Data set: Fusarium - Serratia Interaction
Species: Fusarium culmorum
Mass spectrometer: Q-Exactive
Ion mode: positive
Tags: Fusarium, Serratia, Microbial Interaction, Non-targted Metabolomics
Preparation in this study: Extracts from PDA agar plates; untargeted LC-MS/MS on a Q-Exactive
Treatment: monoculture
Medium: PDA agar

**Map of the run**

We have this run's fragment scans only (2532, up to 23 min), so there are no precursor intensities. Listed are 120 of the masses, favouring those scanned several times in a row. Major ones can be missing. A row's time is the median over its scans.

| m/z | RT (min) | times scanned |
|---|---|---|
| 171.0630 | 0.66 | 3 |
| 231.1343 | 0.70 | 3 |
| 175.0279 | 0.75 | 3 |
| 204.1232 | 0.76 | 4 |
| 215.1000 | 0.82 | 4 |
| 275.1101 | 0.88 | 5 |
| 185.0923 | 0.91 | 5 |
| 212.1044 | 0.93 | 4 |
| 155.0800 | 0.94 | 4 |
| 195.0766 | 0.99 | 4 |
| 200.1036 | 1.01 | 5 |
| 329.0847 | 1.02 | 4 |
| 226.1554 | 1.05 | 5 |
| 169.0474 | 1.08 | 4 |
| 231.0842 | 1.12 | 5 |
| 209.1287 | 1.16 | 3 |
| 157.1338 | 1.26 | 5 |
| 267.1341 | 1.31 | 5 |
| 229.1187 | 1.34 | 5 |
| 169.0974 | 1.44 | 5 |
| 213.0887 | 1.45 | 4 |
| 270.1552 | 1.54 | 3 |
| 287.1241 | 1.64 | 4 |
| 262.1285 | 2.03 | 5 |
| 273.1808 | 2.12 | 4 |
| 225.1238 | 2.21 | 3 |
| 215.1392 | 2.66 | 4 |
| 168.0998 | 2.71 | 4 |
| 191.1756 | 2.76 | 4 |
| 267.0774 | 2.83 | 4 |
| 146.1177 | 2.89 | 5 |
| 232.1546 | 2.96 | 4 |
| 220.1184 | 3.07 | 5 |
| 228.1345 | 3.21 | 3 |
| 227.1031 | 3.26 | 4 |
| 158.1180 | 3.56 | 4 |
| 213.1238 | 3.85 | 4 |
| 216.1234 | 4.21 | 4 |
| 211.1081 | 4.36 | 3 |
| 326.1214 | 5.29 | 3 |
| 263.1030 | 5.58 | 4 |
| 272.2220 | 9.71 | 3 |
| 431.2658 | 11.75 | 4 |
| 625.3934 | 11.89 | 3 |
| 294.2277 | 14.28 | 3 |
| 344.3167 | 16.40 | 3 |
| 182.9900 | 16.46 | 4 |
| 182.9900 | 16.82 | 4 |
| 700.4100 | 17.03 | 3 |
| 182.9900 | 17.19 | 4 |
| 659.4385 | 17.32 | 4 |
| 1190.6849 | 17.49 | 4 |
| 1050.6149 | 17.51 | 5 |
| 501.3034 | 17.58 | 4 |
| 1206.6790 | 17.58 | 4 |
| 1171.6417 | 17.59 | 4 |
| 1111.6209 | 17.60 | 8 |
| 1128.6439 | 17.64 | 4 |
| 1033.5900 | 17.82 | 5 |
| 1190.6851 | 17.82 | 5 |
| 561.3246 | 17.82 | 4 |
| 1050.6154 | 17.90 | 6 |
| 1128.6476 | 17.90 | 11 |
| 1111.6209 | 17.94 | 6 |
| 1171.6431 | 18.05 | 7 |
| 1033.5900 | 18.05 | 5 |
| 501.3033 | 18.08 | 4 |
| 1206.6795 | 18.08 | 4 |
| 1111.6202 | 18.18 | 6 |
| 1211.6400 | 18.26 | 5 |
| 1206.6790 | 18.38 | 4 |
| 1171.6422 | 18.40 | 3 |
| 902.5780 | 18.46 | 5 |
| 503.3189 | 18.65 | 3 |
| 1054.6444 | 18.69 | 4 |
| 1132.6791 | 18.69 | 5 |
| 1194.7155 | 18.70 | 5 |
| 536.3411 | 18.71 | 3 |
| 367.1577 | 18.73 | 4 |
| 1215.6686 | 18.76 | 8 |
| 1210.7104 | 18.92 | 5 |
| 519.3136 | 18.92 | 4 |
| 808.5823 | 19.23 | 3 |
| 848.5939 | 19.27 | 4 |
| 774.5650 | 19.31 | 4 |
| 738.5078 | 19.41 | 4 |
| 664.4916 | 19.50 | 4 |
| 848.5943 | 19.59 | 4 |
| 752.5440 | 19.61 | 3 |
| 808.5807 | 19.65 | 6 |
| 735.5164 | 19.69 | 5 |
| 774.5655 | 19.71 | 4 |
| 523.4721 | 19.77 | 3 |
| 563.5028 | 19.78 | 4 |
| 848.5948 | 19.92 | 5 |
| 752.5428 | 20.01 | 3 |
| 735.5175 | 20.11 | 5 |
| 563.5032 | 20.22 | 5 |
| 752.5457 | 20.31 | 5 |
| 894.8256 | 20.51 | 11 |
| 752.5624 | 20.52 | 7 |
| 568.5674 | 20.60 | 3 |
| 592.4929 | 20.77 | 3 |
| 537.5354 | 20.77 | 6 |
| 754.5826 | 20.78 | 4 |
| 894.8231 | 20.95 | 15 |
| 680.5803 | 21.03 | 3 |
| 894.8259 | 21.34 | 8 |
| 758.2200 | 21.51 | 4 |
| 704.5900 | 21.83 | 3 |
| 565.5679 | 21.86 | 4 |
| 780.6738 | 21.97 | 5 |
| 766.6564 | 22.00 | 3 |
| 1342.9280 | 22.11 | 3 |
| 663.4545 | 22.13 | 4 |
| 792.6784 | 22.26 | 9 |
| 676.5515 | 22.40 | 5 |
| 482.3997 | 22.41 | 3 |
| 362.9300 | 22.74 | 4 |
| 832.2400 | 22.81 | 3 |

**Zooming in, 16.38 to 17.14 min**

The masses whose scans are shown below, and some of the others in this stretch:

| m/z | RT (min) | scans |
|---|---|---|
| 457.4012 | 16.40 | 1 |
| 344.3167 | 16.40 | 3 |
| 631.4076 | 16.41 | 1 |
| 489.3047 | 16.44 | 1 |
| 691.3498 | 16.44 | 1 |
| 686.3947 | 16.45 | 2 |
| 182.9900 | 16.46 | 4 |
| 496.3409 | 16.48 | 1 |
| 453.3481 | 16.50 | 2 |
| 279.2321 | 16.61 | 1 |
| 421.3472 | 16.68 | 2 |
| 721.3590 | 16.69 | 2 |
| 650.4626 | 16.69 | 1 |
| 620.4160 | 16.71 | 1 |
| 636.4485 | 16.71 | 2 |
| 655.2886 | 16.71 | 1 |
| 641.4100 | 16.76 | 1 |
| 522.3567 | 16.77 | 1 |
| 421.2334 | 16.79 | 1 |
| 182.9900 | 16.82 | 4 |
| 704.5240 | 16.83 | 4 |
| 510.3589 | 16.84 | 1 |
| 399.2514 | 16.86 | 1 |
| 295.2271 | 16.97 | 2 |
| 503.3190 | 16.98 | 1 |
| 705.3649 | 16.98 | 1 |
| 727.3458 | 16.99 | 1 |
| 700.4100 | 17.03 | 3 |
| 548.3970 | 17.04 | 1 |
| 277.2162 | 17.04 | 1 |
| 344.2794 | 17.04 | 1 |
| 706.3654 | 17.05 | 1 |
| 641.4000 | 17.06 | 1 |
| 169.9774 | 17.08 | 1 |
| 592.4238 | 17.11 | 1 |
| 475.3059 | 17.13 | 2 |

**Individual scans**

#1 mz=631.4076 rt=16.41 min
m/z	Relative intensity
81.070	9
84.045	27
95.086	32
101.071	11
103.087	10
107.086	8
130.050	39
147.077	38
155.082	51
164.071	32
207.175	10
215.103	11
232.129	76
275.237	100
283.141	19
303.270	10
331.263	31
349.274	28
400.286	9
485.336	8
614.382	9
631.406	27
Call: Ion C34H55N4O7+, likely [M+H]+ of C34H54N4O7; structure open. Confidence 0.94.
Peak formulas, by exact mass:
  81.070 C6H9+
  84.045 C4H6NO+
  95.086 C7H11+
  101.071 C4H9N2O+
  103.087 C4H11N2O+
  107.086 C8H11+
  130.050 C5H8NO3+
  147.077 C5H11N2O3+
  155.082 C7H11N2O2+
  164.071 C9H10NO2+
  207.175 C14H23O+
  215.103 C9H15N2O4+
  232.129 C9H18N3O4+
  275.237 C19H31O+
  283.141 C12H19N4O4+
  303.270 C21H35O+
  331.263 C22H35O2+
  349.274 C22H37O3+
  400.286 C25H38NO3+
  614.382 C34H52N3O7+ (loss of NH3)
  631.406 precursor
Candidates for C34H54N4O7 [M+H]+, with the chance of each:
  C=C1NC(=O)C(C)C(CCC(C)C(=O)C=CC(C)=CCCC(C)CCCC)OC(=O)C(CCC(N)=O)NC(=O)C(C)CNC1=O (in silico) 13%
  none of these 87%

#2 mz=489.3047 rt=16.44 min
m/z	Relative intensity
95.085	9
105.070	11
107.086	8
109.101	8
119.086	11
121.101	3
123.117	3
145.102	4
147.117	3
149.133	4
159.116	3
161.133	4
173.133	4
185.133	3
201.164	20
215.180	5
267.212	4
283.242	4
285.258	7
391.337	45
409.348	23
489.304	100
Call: Neutral losses: SO3 to 409.348. Low-mass fragments fit 173.133 C13H17+, 161.133 C12H17+, 159.116 C12H15+, 149.133 C11H17+, 147.117 C11H15+, 145.102 C11H13+, 123.117 C9H15+, 121.101 C9H13+, 119.086 C9H11+, 109.101 C8H13+, 107.086 C8H11+, 105.070 C8H9+, 95.085 C7H11+. Candidate ion formulas, none certain: C29H45O4S+, score 0.09.

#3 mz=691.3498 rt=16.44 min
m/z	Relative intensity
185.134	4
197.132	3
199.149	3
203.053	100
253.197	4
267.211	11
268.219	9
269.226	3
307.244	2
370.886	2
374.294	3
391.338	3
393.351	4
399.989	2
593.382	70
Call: Tentative composition C35H56NaO10S+. Another ion of the same compound would help confirm this. Confidence 0.72.
Peak formulas, by exact mass:
  253.197 C14H30NaS+
  393.351 C29H45+
  593.382 C35H54NaO6+ (loss of H2O4S)

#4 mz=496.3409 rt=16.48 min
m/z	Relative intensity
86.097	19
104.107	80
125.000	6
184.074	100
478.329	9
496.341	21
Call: Fragments are those of a lysophosphatidylcholine. Mass fits LPC 16:0, C24H50NO7P, as [M+H]+. The spectrum gives chain length, not branching or attachment site.
Peak formulas, by exact mass:
  86.097 C5H12N+
  104.107 C5H14NO+
  125.000 C2H6O4P+
  184.074 C5H15NO4P+
  478.329 C24H49NO6P+ (loss of H2O)
  496.341 precursor

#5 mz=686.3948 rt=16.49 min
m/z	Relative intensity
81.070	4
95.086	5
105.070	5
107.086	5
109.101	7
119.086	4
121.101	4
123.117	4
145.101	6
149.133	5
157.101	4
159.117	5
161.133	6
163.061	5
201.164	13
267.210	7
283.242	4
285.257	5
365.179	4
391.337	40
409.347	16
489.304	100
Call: Ion C35H60NO10S+, likely [M+NH4]+ of C35H56O10S; structure open. Confidence 0.73.
Peak formulas, by exact mass:
  81.070 C6H9+
  95.086 C7H11+
  105.070 C8H9+
  107.086 C8H11+
  109.101 C8H13+
  121.101 C9H13+
  145.101 C11H13+
  149.133 C11H17+
  157.101 C12H13+
  159.117 C12H15+
  161.133 C12H17+
  163.061 C6H11O5+
  201.164 C15H21+
  267.210 C20H27+
  285.257 C21H33+
  391.337 C29H43+
  409.347 C29H45O+
  489.304 C29H45O4S+ (loss of C6H15NO6)

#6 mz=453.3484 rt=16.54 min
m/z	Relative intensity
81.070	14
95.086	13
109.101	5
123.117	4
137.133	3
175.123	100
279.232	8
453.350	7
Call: Tentative composition C29H45N2O2+. Confidence 0.82.
Peak formulas, by exact mass:
  81.070 C6H9+
  95.086 C7H11+
  109.101 C8H13+
  175.123 C11H15N2+
  279.232 C18H31O2+ (loss of C11H14N2)
  453.350 precursor

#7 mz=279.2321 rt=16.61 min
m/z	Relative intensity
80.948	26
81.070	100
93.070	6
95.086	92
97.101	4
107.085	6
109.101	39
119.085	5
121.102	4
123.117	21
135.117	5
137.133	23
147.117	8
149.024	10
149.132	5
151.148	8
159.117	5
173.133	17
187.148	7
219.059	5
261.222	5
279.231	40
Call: Ion formula C18H31O2+; adduct and structure open. Confidence 1.00. Likely class: Fatty Acyls.
Peak formulas, by exact mass:
  81.070 C6H9+ (loss of C12H22O2)
  93.070 C7H9+ (loss of C11H22O2)
  95.086 C7H11+ (loss of C11H20O2)
  97.101 C7H13+ (loss of C11H18O2)
  107.085 C8H11+ (loss of C10H20O2)
  109.101 C8H13+ (loss of C10H18O2)
  119.085 C9H11+ (loss of C9H20O2)
  121.102 C9H13+ (loss of C9H18O2)
  123.117 C9H15+ (loss of C9H16O2)
  135.117 C10H15+ (loss of C8H16O2)
  137.133 C10H17+ (loss of C8H14O2)
  147.117 C11H15+ (loss of C7H16O2)
  149.132 C11H17+ (loss of C7H14O2)
  151.148 C11H19+ (loss of C7H12O2)
  261.222 C18H29O+ (loss of H2O)
  279.231 precursor

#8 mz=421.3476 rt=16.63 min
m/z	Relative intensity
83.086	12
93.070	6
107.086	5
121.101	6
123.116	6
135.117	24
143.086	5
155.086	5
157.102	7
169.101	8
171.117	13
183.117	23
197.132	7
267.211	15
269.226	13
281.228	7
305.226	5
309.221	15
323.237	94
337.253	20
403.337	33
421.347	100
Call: Ion formula C30H45O+; adduct and structure open. Confidence 0.99.
Peak formulas, by exact mass:
  83.086 C6H11+
  93.070 C7H9+
  107.086 C8H11+
  121.101 C9H13+
  123.116 C9H15+
  135.117 C10H15+
  143.086 C11H11+
  155.086 C12H11+
  157.102 C12H13+
  169.101 C13H13+
  171.117 C13H15+
  183.117 C14H15+
  197.132 C15H17+
  267.211 C20H27+ (loss of C10H18O)
  269.226 C20H29+ (loss of C10H16O)
  305.226 C23H29+ (loss of C7H16O)
  309.221 C22H29O+ (loss of C8H16)
  323.237 C23H31O+ (loss of C7H14)
  337.253 C24H33O+ (loss of C6H12)
  403.337 C30H43+ (loss of H2O)
  421.347 precursor

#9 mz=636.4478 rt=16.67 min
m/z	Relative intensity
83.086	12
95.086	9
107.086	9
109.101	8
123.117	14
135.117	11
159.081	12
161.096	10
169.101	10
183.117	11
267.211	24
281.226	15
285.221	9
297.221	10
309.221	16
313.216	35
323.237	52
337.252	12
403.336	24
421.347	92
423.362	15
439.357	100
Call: Ion C36H62NO8+, likely [M+NH4]+ of C36H58O8; structure open. Confidence 0.74.
Peak formulas, by exact mass:
  83.086 C6H11+
  95.086 C7H11+
  107.086 C8H11+
  109.101 C8H13+
  123.117 C9H15+
  135.117 C10H15+
  159.081 C11H11O+
  161.096 C11H13O+
  169.101 C13H13+
  183.117 C14H15+
  267.211 C20H27+
  281.226 C21H29+
  285.221 C20H29O+
  297.221 C21H29O+
  309.221 C22H29O+
  313.216 C21H29O2+
  323.237 C23H31O+
  337.252 C24H33O+
  423.362 C30H47O+
  439.357 C30H47O2+ (loss of C6H15NO6)

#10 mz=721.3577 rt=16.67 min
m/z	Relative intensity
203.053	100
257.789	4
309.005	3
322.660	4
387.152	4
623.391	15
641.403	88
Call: Tentative composition C36H58NaO11S+. Another ion of the same compound would help confirm this. Confidence 0.65.
Peak formulas, by exact mass:
  623.391 C36H56NaO7+ (loss of H2O4S)
  641.403 C36H58NaO8+ (loss of SO3)

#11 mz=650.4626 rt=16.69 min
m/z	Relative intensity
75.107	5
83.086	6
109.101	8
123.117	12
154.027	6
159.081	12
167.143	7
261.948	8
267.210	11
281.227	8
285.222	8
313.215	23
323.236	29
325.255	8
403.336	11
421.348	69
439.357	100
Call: Low-mass fragments fit 167.143 C11H19O+, 123.117 C9H15+, 109.101 C8H13+, 83.086 C6H11+.

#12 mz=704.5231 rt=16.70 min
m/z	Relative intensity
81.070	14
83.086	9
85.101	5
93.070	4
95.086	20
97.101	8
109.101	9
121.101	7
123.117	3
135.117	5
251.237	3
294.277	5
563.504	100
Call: phosphatidylethanolamine; PE 33:1; C38H74NO8P; [M+H]+.
Peak formulas, by exact mass:
  81.070 C6H9+
  83.086 C6H11+
  85.101 C6H13+
  93.070 C7H9+
  95.086 C7H11+
  97.101 C7H13+
  109.101 C8H13+
  121.101 C9H13+
  135.117 C10H15+
  563.504 C36H67O4+ (loss of C2H8NO4P)

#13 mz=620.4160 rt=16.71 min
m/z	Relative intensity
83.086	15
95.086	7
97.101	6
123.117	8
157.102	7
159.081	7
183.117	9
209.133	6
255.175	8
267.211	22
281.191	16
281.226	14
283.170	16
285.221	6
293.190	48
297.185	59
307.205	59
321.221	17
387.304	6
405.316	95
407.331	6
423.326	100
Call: Ion C35H58NO8+, likely [M+NH4]+ of C35H54O8; structure open. Confidence 0.83.
Peak formulas, by exact mass:
  83.086 C6H11+
  95.086 C7H11+
  97.101 C7H13+
  123.117 C9H15+
  157.102 C12H13+
  159.081 C11H11O+
  183.117 C14H15+
  209.133 C16H17+
  255.175 C18H23O+
  267.211 C20H27+
  281.191 C20H25O+
  281.226 C21H29+
  283.170 C19H23O2+
  285.221 C20H29O+
  293.190 C21H25O+
  297.185 C20H25O2+
  307.205 C22H27O+
  321.221 C23H29O+
  407.331 C29H43O+
  423.326 C29H43O2+ (loss of C6H15NO6)

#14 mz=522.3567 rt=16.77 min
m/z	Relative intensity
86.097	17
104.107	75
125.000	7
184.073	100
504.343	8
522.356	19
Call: lysophosphatidylcholine; LPC 18:1; C26H52NO7P; [M+H]+. Double-bond position and branching are not determined.
Peak formulas, by exact mass:
  86.097 C5H12N+
  104.107 C5H14NO+
  125.000 C2H6O4P+
  184.073 C5H15NO4P+
  522.356 precursor

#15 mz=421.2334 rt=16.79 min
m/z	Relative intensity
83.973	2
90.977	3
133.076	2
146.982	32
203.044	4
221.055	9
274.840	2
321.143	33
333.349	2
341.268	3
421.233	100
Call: Ion C18H39NaO7P+, likely [M+Na]+ of C18H39O7P; structure open. Confidence 0.99. Likely class: Organic phosphoric acids and derivatives.
Peak formulas, by exact mass:
  146.982 C2H5NaO4P+
  203.044 C6H13NaO4P+
  221.055 C6H15NaO5P+
  321.143 C12H27NaO6P+ (loss of C6H12O)
  421.233 precursor
Candidates for C18H39O7P [M+Na]+, with the chance of each:
  Tri(butoxyethyl)phosphate, CCCCOCCOP(=O)(OCCOCCCC)OCCOCCCC 17%
  none of these 83%

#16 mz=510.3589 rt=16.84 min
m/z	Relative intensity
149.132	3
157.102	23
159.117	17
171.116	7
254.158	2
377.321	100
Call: Tentative composition C32H48NO4+. Confidence 0.88.
Peak formulas, by exact mass:
  157.102 C12H13+
  159.117 C12H15+
  377.321 C28H41+ (loss of C4H7NO4)

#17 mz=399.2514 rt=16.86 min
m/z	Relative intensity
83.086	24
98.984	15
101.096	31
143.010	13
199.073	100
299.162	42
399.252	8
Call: Comes out with scan 15, and together they fit one molecule, C18H39O7P, as [M+Na]+ there and [M+H]+ here. Tri(butoxyethyl)phosphate, C18H39O7P, [M+H]+, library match (level 2). SMILES CCCCOCCOP(=O)(OCCOCCCC)OCCOCCCC. Belongs to Organic phosphoric acids and derivatives.
Peak formulas, by exact mass:
  83.086 C6H11+
  98.984 H4O4P+
  101.096 C6H13O+ (piece *CCOCCCC)
  143.010 C2H8O5P+
  199.073 C6H16O5P+
  299.162 C12H28O6P+ (piece *OP(=O)(OCCOCCCC)OCCOCCCC)
  399.252 precursor

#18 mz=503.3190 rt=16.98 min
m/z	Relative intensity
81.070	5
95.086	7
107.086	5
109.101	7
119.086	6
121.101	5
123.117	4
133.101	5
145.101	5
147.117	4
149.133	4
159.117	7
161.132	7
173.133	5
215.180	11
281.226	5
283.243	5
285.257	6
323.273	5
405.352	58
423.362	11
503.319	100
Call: Neutral losses: SO3 to 423.362. Low-mass fragments fit 173.133 C13H17+, 161.132 C12H17+, 159.117 C12H15+, 149.133 C11H17+, 147.117 C11H15+, 145.101 C11H13+, 133.101 C10H13+, 123.117 C9H15+, 121.101 C9H13+, 119.086 C9H11+, 109.101 C8H13+, 107.086 C8H11+, 95.086 C7H11+, 81.070 C6H9+. Candidate ion formulas, none certain: C30H47O4S+, score 0.47.

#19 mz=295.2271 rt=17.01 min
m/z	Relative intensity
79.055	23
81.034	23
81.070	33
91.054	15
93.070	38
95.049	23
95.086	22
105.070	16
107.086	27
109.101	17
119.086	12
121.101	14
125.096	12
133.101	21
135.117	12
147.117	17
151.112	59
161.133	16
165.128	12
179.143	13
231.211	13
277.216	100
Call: Ion formula C18H31O3+; adduct and structure open. Confidence 1.00. Likely class: Fatty Acyls.
Peak formulas, by exact mass:
  79.055 C6H7+
  81.034 C5H5O+
  81.070 C6H9+
  91.054 C7H7+
  93.070 C7H9+
  95.049 C6H7O+
  95.086 C7H11+
  105.070 C8H9+ (loss of C10H22O3)
  107.086 C8H11+ (loss of C10H20O3)
  109.101 C8H13+ (loss of C10H18O3)
  119.086 C9H11+ (loss of C9H20O3)
  121.101 C9H13+ (loss of C9H18O3)
  125.096 C8H13O+ (loss of C10H18O2)
  133.101 C10H13+ (loss of C8H18O3)
  135.117 C10H15+ (loss of C8H16O3)
  147.117 C11H15+ (loss of C7H16O3)
  151.112 C10H15O+ (loss of C8H16O2)
  161.133 C12H17+ (loss of C6H14O3)
  165.128 C11H17O+ (loss of C7H14O2)
  179.143 C12H19O+ (loss of C6H12O2)
  231.211 C17H27+ (loss of CH2O2 + H2O)
  277.216 C18H29O2+ (loss of H2O)

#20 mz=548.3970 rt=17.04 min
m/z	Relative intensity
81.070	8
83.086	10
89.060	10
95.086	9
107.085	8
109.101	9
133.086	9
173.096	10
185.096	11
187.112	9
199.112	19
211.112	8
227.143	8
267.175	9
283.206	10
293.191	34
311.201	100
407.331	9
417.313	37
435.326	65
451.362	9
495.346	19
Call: Low-mass fragments fit 133.086 C6H13O3+, 109.101 C8H13+, 107.085 C8H11+, 95.086 C7H11+, 89.060 C4H9O2+, 83.086 C6H11+, 81.070 C6H9+.

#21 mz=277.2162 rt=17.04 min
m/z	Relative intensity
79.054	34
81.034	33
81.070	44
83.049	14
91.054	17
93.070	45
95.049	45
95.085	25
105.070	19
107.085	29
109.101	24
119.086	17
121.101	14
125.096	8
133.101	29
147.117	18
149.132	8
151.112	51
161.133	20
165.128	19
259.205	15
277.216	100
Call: Ion formula C18H29O2+; adduct and structure open. Confidence 1.00.
Peak formulas, by exact mass:
  79.054 C6H7+ (loss of C12H22O2)
  81.034 C5H5O+ (loss of C13H24O)
  81.070 C6H9+ (loss of C12H20O2)
  83.049 C5H7O+ (loss of C13H22O)
  91.054 C7H7+ (loss of C11H22O2)
  93.070 C7H9+ (loss of C11H20O2)
  95.049 C6H7O+ (loss of C12H22O)
  95.085 C7H11+ (loss of C11H18O2)
  105.070 C8H9+ (loss of C10H20O2)
  107.085 C8H11+ (loss of C10H18O2)
  109.101 C8H13+ (loss of C10H16O2)
  119.086 C9H11+ (loss of C9H18O2)
  121.101 C9H13+ (loss of C9H16O2)
  125.096 C8H13O+ (loss of C10H16O)
  133.101 C10H13+ (loss of C8H16O2)
  147.117 C11H15+ (loss of C7H14O2)
  149.132 C11H17+ (loss of C7H12O2)
  151.112 C10H15O+ (loss of C8H14O)
  161.133 C12H17+ (loss of C6H12O2)
  165.128 C11H17O+ (loss of C7H12O)
  259.205 C18H27O+ (loss of H2O)
  277.216 precursor

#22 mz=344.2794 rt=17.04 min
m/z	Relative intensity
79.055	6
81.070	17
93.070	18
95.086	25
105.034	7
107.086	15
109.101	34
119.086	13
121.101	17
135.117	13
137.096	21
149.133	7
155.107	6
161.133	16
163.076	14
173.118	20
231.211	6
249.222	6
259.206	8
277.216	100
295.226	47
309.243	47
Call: Ion formula C19H38NO4+; adduct and structure open. Confidence 1.00. Likely class: Fatty Acyls.
Peak formulas, by exact mass:
  79.055 C6H7+
  81.070 C6H9+
  93.070 C7H9+
  95.086 C7H11+
  105.034 C7H5O+
  107.086 C8H11+
  109.101 C8H13+
  119.086 C9H11+
  121.101 C9H13+
  135.117 C10H15+
  137.096 C9H13O+
  149.133 C11H17+
  155.107 C9H15O2+ (loss of C10H23NO2)
  161.133 C12H17+
  163.076 C10H11O2+
  173.118 C9H17O3+ (loss of C10H21NO)
  231.211 C17H27+
  249.222 C17H29O+
  259.206 C18H27O+
  277.216 C18H29O2+
  295.226 C18H31O3+
  309.243 C19H33O3+ (loss of H2O + NH3)

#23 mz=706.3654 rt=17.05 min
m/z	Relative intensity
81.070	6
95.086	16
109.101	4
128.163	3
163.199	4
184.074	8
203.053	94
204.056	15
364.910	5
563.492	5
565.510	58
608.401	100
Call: Low-mass fragments fit 95.086 C7H11+, 81.070 C6H9+.

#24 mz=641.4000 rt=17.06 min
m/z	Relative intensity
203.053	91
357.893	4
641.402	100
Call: Tentative composition C36H58NaO8+. This scan alone may not settle the call. Confidence 0.66.
Peak formulas, by exact mass:
  203.053 C6H12NaO6+
  641.402 precursor

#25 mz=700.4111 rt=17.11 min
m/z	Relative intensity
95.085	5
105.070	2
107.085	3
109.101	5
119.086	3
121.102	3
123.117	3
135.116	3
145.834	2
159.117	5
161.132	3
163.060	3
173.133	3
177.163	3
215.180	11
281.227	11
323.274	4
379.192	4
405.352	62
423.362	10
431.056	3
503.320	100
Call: Low-mass fragments fit 159.117 C12H15+. Candidate ion formulas, none certain: C45H54N3O4+, score 0.09.

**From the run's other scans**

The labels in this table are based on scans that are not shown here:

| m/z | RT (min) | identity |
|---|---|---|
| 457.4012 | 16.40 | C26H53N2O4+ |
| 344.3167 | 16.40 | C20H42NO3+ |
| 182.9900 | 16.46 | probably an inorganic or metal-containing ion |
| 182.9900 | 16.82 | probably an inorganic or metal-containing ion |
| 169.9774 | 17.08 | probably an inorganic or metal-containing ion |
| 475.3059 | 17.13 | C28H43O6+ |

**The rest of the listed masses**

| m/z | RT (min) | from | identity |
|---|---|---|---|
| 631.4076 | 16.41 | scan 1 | probably C34H54N4O7 [M+H]+ |
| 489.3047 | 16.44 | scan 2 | no label |
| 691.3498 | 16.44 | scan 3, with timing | probably [M+Na]+ of the molecule that gives 686.3947 (C35H56O10S) |
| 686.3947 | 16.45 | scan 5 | probably C35H56O10S [M+NH4]+ |
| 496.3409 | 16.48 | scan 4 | LPC 16:0, C24H50NO7P [M+H]+ |
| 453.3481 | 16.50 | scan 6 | tentatively C29H45N2O2+ |
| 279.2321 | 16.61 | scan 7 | C18H31O2+ |
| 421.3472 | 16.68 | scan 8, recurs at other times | C30H45O+ (perhaps background, or a peak's tail) |
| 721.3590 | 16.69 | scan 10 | tentatively C36H58NaO11S+ |
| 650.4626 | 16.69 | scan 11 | no label |
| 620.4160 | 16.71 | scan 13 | probably C35H54O8 [M+NH4]+ |
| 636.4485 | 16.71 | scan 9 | probably C36H58O8 [M+NH4]+ |
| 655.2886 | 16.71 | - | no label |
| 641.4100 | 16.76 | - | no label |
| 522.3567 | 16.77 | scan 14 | LPC 18:1, C26H52NO7P [M+H]+ |
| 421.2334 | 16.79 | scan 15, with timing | probably [M+Na]+ of the molecule that gives 399.2514 (putatively Tri(butoxyethyl)phosphate), usually a lab contaminant |
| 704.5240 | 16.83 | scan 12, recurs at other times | PE 33:1, C38H74NO8P [M+H]+ (perhaps background, or a peak's tail) |
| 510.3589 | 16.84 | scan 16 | tentatively C32H48NO4+ |
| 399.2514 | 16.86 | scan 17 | putatively Tri(butoxyethyl)phosphate, C18H39O7P [M+H]+, usually a lab contaminant |
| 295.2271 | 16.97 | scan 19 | C18H31O3+ |
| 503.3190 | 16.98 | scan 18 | no label |
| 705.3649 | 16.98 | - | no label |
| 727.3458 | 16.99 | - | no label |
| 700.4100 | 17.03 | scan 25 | no label |
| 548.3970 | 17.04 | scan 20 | no label |
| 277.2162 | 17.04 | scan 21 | C18H29O2+ |
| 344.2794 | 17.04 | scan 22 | C19H38NO4+ |
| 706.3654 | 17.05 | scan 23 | no label |
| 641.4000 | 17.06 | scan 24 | tentatively C36H58NaO8+ |
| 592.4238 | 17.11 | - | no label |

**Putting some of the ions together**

- At 16.45 min, 2 masses probably come from one molecule, C35H56O10S: 686.3947 [M+NH4]+ and 691.3498 [M+Na]+.
- At 16.86 min, 2 masses probably come from one molecule, putatively Tri(butoxyethyl)phosphate (C18H39O7P), usually a lab contaminant: 399.2514 [M+H]+ and 421.2334 [M+Na]+.